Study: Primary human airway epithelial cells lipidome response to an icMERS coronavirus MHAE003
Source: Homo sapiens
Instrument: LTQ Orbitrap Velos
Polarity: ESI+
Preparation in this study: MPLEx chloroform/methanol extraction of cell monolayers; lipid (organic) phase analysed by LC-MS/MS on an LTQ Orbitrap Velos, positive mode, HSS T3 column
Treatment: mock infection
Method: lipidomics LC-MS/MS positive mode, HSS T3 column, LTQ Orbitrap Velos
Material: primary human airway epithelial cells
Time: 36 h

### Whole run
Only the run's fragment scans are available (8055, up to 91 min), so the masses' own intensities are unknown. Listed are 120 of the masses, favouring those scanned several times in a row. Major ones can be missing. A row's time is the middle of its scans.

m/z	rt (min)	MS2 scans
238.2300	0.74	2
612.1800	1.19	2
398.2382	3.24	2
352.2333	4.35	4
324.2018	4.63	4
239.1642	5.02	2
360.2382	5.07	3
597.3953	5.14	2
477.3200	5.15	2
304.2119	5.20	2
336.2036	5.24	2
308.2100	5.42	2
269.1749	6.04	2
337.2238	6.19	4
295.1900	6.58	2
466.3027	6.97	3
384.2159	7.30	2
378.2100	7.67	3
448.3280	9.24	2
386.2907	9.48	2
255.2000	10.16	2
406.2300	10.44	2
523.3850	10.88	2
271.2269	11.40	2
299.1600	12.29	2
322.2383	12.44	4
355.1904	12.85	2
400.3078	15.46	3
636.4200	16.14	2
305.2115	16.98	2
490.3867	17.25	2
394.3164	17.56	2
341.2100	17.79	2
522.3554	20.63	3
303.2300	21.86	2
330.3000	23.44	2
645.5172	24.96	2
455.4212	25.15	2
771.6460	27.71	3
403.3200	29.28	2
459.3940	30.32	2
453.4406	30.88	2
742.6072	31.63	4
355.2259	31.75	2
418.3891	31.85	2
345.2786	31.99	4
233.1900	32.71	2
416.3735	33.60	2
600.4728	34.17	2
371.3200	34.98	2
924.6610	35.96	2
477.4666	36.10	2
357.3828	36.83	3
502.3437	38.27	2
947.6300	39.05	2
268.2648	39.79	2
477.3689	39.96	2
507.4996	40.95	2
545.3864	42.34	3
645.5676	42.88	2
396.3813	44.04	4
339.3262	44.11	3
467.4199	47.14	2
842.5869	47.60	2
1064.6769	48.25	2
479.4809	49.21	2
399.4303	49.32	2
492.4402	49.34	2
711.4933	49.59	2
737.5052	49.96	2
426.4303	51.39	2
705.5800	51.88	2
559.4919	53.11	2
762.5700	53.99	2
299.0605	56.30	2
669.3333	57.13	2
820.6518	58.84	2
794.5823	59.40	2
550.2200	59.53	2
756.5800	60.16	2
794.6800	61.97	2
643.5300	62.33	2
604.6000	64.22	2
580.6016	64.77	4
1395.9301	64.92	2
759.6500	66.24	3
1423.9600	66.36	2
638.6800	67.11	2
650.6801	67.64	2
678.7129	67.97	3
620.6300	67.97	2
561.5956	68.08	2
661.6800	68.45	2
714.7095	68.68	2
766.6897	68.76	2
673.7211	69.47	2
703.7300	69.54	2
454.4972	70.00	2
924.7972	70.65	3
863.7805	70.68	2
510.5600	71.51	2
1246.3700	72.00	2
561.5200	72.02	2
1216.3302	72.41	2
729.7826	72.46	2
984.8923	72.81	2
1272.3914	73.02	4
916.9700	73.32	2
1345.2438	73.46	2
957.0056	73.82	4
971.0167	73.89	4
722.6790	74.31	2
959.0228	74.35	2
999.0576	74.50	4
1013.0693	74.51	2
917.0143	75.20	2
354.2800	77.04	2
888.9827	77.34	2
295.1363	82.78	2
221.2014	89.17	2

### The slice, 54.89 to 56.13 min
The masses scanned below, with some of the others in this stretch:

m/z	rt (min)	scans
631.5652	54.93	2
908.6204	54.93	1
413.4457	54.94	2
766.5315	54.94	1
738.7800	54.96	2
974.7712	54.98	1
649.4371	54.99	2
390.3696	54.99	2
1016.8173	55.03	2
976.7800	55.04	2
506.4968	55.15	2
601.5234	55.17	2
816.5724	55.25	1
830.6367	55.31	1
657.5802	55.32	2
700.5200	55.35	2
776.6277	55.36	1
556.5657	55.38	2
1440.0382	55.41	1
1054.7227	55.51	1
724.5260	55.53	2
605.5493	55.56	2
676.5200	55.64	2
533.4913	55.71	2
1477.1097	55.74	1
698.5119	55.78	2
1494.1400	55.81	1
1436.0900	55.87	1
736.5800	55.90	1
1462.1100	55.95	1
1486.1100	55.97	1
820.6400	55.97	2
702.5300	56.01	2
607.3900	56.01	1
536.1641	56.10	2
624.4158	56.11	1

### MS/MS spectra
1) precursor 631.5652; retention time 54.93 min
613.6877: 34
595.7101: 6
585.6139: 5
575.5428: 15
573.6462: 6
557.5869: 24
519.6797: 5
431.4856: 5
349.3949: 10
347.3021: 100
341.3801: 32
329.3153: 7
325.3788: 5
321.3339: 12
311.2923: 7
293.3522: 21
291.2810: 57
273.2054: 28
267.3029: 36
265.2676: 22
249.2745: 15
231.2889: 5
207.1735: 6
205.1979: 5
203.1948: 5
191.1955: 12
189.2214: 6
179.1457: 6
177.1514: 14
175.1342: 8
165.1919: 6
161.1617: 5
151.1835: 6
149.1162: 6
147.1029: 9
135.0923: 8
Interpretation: Composition C41H75O4+; not identified further. This scan alone may not settle the call.

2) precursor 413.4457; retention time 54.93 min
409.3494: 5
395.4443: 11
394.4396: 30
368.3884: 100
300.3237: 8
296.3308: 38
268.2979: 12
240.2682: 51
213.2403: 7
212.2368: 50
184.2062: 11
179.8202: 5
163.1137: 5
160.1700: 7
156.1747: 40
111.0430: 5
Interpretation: Losses from the precursor: C2H7N to 368.3884. Tentative formulas, best first: C26H57N2O+ 0.74. Top candidate: [M+H]+ of C26H56N2O. Assuming C26H57N2O+: assigned ions: 368.3884 C24H50NO+, 296.3308 C20H42N+, 268.2979 C18H38N+, 240.2682 C16H34N+, 212.2368 C14H30N+, 184.2062 C12H26N+, 160.1700 C9H22NO+, 156.1747 C10H22N+. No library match.

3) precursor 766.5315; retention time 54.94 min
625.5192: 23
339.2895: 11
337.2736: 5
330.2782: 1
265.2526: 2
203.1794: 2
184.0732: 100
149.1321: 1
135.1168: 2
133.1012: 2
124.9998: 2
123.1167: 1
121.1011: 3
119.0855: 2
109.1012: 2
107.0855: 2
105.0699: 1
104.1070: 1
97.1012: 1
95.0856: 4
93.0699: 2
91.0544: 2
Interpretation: Composition C43H77NO8P+; not identified further. (p = 1.00).
Assigned peaks: 184.0732: C5H15NO4P+ | 337.2736: C21H37O3+ | 339.2895: C21H39O3+ | 625.5192: C41H69O4+

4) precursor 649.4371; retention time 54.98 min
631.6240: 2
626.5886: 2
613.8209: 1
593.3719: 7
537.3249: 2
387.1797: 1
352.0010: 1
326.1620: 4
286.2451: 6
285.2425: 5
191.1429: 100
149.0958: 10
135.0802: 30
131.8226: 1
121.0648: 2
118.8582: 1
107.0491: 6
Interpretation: Ion formula probably C41H62O4P+. (p = 0.66). Likely class: Benzene and substituted derivatives.
Assigned peaks: 107.0491: C7H7O+ | 135.0802: C9H11O+ | 149.0958: C10H13O+ | 191.1429: C13H19O+ | 593.3719: C37H54O4P+ (loss of C4H8)

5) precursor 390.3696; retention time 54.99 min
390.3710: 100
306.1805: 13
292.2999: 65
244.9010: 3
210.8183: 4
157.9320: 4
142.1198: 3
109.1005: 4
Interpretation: By mass alone: 109.1005 C8H13+. Tentative formulas, best first: C26H48NO+ 0.29. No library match.

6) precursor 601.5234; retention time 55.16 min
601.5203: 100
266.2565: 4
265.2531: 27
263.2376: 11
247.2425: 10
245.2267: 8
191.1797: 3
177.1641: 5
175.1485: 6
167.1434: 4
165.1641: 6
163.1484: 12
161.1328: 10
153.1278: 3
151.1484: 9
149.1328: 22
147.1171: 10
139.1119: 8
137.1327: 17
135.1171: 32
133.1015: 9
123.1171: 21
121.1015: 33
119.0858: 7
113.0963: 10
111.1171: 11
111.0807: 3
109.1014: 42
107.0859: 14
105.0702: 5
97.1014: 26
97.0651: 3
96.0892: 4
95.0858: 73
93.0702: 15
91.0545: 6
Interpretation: C39H69O4+; most likely C39H70O5 as [M+H-H2O]+. No structure assigned. (p = 0.83).
Assigned peaks: 91.0545: C7H7+ | 93.0702: C7H9+ | 95.0858: C7H11+ | 97.0651: C6H9O+ | 97.1014: C7H13+ | 105.0702: C8H9+ | 107.0859: C8H11+ | 109.1014: C8H13+ | 111.0807: C7H11O+ | 111.1171: C8H15+ | 113.0963: C7H13O+ | 119.0858: C9H11+ | 121.1015: C9H13+ | 123.1171: C9H15+ | 133.1015: C10H13+ | 135.1171: C10H15+ | 137.1327: C10H17+ | 139.1119: C9H15O+ | 147.1171: C11H15+ | 149.1328: C11H17+ | 151.1484: C11H19+ | 153.1278: C10H17O+ | 161.1328: C12H17+ | 163.1484: C12H19+ | 165.1641: C12H21+ | 167.1434: C11H19O+ | 175.1485: C13H19+ | 177.1641: C13H21+ | 245.2267: C18H29+ | 247.2425: C18H31+ | 263.2376: C18H31O+ | 265.2531: C18H33O+ | 601.5203: C39H69O4+ precursor

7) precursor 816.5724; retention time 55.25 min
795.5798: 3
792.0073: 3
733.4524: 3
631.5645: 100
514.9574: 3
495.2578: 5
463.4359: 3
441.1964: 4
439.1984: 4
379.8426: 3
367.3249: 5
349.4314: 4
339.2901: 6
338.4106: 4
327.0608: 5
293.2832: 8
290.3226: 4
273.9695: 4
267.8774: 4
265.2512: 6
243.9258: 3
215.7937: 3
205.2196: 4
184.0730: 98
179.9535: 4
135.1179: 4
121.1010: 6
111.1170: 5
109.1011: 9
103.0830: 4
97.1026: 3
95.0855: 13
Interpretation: Fragments are those of a phosphatidylserine. Mass fits PS 38:2, C44H82NO10P, as [M+H]+.
Assigned peaks: 95.0855: C7H11+ | 109.1011: C8H13+ | 111.1170: C8H15+ | 121.1010: C9H13+ | 265.2512: C18H33O+ | 293.2832: C20H37O+ | 327.0608: C14H16O7P+ | 339.2901: C21H39O3+ | 631.5645: C41H75O4+

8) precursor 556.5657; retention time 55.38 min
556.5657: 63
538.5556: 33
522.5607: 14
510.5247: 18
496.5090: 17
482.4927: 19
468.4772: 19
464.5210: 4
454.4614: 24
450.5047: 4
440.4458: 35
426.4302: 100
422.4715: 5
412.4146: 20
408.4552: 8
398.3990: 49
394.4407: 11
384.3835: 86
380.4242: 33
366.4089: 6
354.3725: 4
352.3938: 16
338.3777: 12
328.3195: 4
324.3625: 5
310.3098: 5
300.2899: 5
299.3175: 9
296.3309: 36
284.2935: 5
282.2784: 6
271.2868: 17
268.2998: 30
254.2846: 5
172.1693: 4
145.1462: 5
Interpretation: C35H74NO3+; most likely C35H73NO3 as [M+H]+. No structure assigned. (p = 0.81).
Assigned peaks: 172.1693: C10H22NO+ | 254.2846: C17H36N+ | 268.2998: C18H38N+ | 282.2784: C18H36NO+ | 284.2935: C18H38NO+ | 296.3309: C20H42N+ | 300.2899: C18H38NO2+ | 324.3625: C22H46N+ | 328.3195: C20H42NO2+ | 338.3777: C23H48N+ | 352.3938: C24H50N+ | 366.4089: C25H52N+ | 380.4242: C26H54N+ | 384.3835: C24H50NO2+ | 394.4407: C27H56N+ | 398.3990: C25H52NO2+ | 408.4552: C28H58N+ | 412.4146: C26H54NO2+ | 422.4715: C29H60N+ | 426.4302: C27H56NO2+ | 440.4458: C28H58NO2+ | 450.5047: C31H64N+ | 454.4614: C29H60NO2+ | 464.5210: C32H66N+ (loss of C3H8O3) | 468.4772: C30H62NO2+ (loss of C5H12O) | 482.4927: C31H64NO2+ (loss of C4H10O) | 496.5090: C32H66NO2+ (loss of C3H8O) | 510.5247: C33H68NO2+ (loss of C2H6O) | 538.5556: C35H72NO2+ (loss of H2O) | 556.5657: C35H74NO3+ precursor

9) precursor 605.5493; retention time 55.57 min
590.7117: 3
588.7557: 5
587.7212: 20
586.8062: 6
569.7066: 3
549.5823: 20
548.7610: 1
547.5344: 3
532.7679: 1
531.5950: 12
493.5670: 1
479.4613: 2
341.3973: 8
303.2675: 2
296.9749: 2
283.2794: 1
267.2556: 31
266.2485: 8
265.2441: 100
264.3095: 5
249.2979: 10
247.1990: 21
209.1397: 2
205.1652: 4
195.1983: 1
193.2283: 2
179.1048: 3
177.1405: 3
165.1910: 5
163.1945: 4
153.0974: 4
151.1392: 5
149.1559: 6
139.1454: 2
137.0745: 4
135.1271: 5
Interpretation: Ion formula probably C39H73O4+.

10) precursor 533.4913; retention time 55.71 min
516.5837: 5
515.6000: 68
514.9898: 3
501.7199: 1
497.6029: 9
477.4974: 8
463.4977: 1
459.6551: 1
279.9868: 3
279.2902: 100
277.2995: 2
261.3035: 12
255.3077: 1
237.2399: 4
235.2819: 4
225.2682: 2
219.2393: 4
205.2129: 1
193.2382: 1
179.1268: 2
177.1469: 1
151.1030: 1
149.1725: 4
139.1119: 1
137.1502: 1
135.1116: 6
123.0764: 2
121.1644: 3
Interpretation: Composition C35H65O3+; not identified further. This scan alone may not settle the call. Much of the strong signal is not assigned to this ion.

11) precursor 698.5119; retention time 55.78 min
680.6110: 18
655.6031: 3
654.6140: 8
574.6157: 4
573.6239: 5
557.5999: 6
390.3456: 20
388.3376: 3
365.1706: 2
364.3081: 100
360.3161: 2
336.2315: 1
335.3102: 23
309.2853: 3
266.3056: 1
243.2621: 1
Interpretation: Composition C39H73NO7P+; not identified further. This scan alone may not settle the call.

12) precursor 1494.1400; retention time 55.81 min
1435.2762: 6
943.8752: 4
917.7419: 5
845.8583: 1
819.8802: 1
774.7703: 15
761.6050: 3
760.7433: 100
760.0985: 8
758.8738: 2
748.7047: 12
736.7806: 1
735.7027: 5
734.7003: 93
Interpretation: Ion formula probably C80H164N2NaO16P2+. This ion alone may not settle the call. Much of the strong signal is not assigned to this ion.

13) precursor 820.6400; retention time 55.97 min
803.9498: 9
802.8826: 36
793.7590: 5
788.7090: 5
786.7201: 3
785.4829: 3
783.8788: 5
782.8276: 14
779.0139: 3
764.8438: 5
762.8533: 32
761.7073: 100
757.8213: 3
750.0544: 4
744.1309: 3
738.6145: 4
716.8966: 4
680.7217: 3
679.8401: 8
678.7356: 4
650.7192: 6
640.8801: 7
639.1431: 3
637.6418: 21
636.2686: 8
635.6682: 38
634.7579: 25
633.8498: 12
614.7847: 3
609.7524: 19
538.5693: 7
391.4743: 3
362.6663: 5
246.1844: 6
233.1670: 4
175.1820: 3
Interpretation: Ion formula probably C45H91NO9P+. This scan alone may not settle the call. Much of the strong signal is not assigned to this ion.

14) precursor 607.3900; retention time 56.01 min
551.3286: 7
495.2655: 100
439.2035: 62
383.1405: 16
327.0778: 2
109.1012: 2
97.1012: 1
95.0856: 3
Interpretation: C38H56O4P+; most likely C38H55O4P as [M+H]+. No structure assigned. (p = 0.88). Likely class: Organic phosphoric acids and derivatives.
Ranked candidates for C38H55O4P [M+H]+: CC(C)(C)c1ccc(OP(=O)(Oc2ccc(C(C)(C)C)cc2C(C)(C)C)Oc2ccc(C(C)(C)C)cc2C(C)(C)C)cc1 (in silico) (0.16) | (2-tert-butylphenyl) bis(2,4-ditert-butylphenyl) phosphate, CC(C)(C)c1ccc(OP(=O)(Oc2ccccc2C(C)(C)C)Oc2ccc(C(C)(C)C)cc2C(C)(C)C)c(C(C)(C)C)c1 (0.04) | none of these (0.80)
Assigned peaks: 383.1405: C22H24O4P+ | 439.2035: C26H32O4P+ | 495.2655: C30H40O4P+ | 551.3286: C34H48O4P+ (loss of C4H8)

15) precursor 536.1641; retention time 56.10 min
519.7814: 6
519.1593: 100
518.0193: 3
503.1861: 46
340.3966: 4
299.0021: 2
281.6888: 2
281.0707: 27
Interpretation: Likely siloxane background ion. This scan alone may not settle the call. (p = 0.93)

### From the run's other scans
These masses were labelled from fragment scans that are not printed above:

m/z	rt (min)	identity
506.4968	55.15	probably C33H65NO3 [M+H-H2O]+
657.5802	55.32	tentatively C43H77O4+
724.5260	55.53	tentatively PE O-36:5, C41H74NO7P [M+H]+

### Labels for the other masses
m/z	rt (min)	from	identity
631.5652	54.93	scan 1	probably C41H75O4+
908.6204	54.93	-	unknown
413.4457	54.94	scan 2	unknown
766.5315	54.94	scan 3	C43H77NO8P+
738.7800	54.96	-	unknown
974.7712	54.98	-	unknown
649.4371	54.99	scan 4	tentatively C41H62O4P+
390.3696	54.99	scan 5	unknown
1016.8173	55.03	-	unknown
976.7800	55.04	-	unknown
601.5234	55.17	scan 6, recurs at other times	probably C39H70O5 [M+H-H2O]+ (perhaps background, or a peak's tail)
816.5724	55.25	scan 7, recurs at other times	PS 38:2, C44H82NO10P [M+H]+ (perhaps background, or a peak's tail)
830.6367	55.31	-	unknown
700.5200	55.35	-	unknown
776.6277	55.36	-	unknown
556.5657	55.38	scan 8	probably C35H73NO3 [M+H]+
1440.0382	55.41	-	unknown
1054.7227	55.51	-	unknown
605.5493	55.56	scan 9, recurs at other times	tentatively C39H73O4+ (perhaps background, or a peak's tail)
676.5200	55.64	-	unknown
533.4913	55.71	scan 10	probably C35H65O3+ (the spectrum may be mixed)
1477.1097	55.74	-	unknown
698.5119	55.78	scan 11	probably C39H73NO7P+
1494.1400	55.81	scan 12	tentatively C80H164N2NaO16P2+ (the spectrum may be mixed)
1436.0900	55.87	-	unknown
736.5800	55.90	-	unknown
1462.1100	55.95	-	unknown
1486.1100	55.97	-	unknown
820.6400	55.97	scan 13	tentatively C45H91NO9P+ (the spectrum may be mixed)
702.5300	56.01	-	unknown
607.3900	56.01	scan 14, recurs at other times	probably C38H55O4P [M+H]+ (perhaps background, or a peak's tail)
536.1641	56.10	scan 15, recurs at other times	probably a siloxane background ion (perhaps background, or a peak's tail)
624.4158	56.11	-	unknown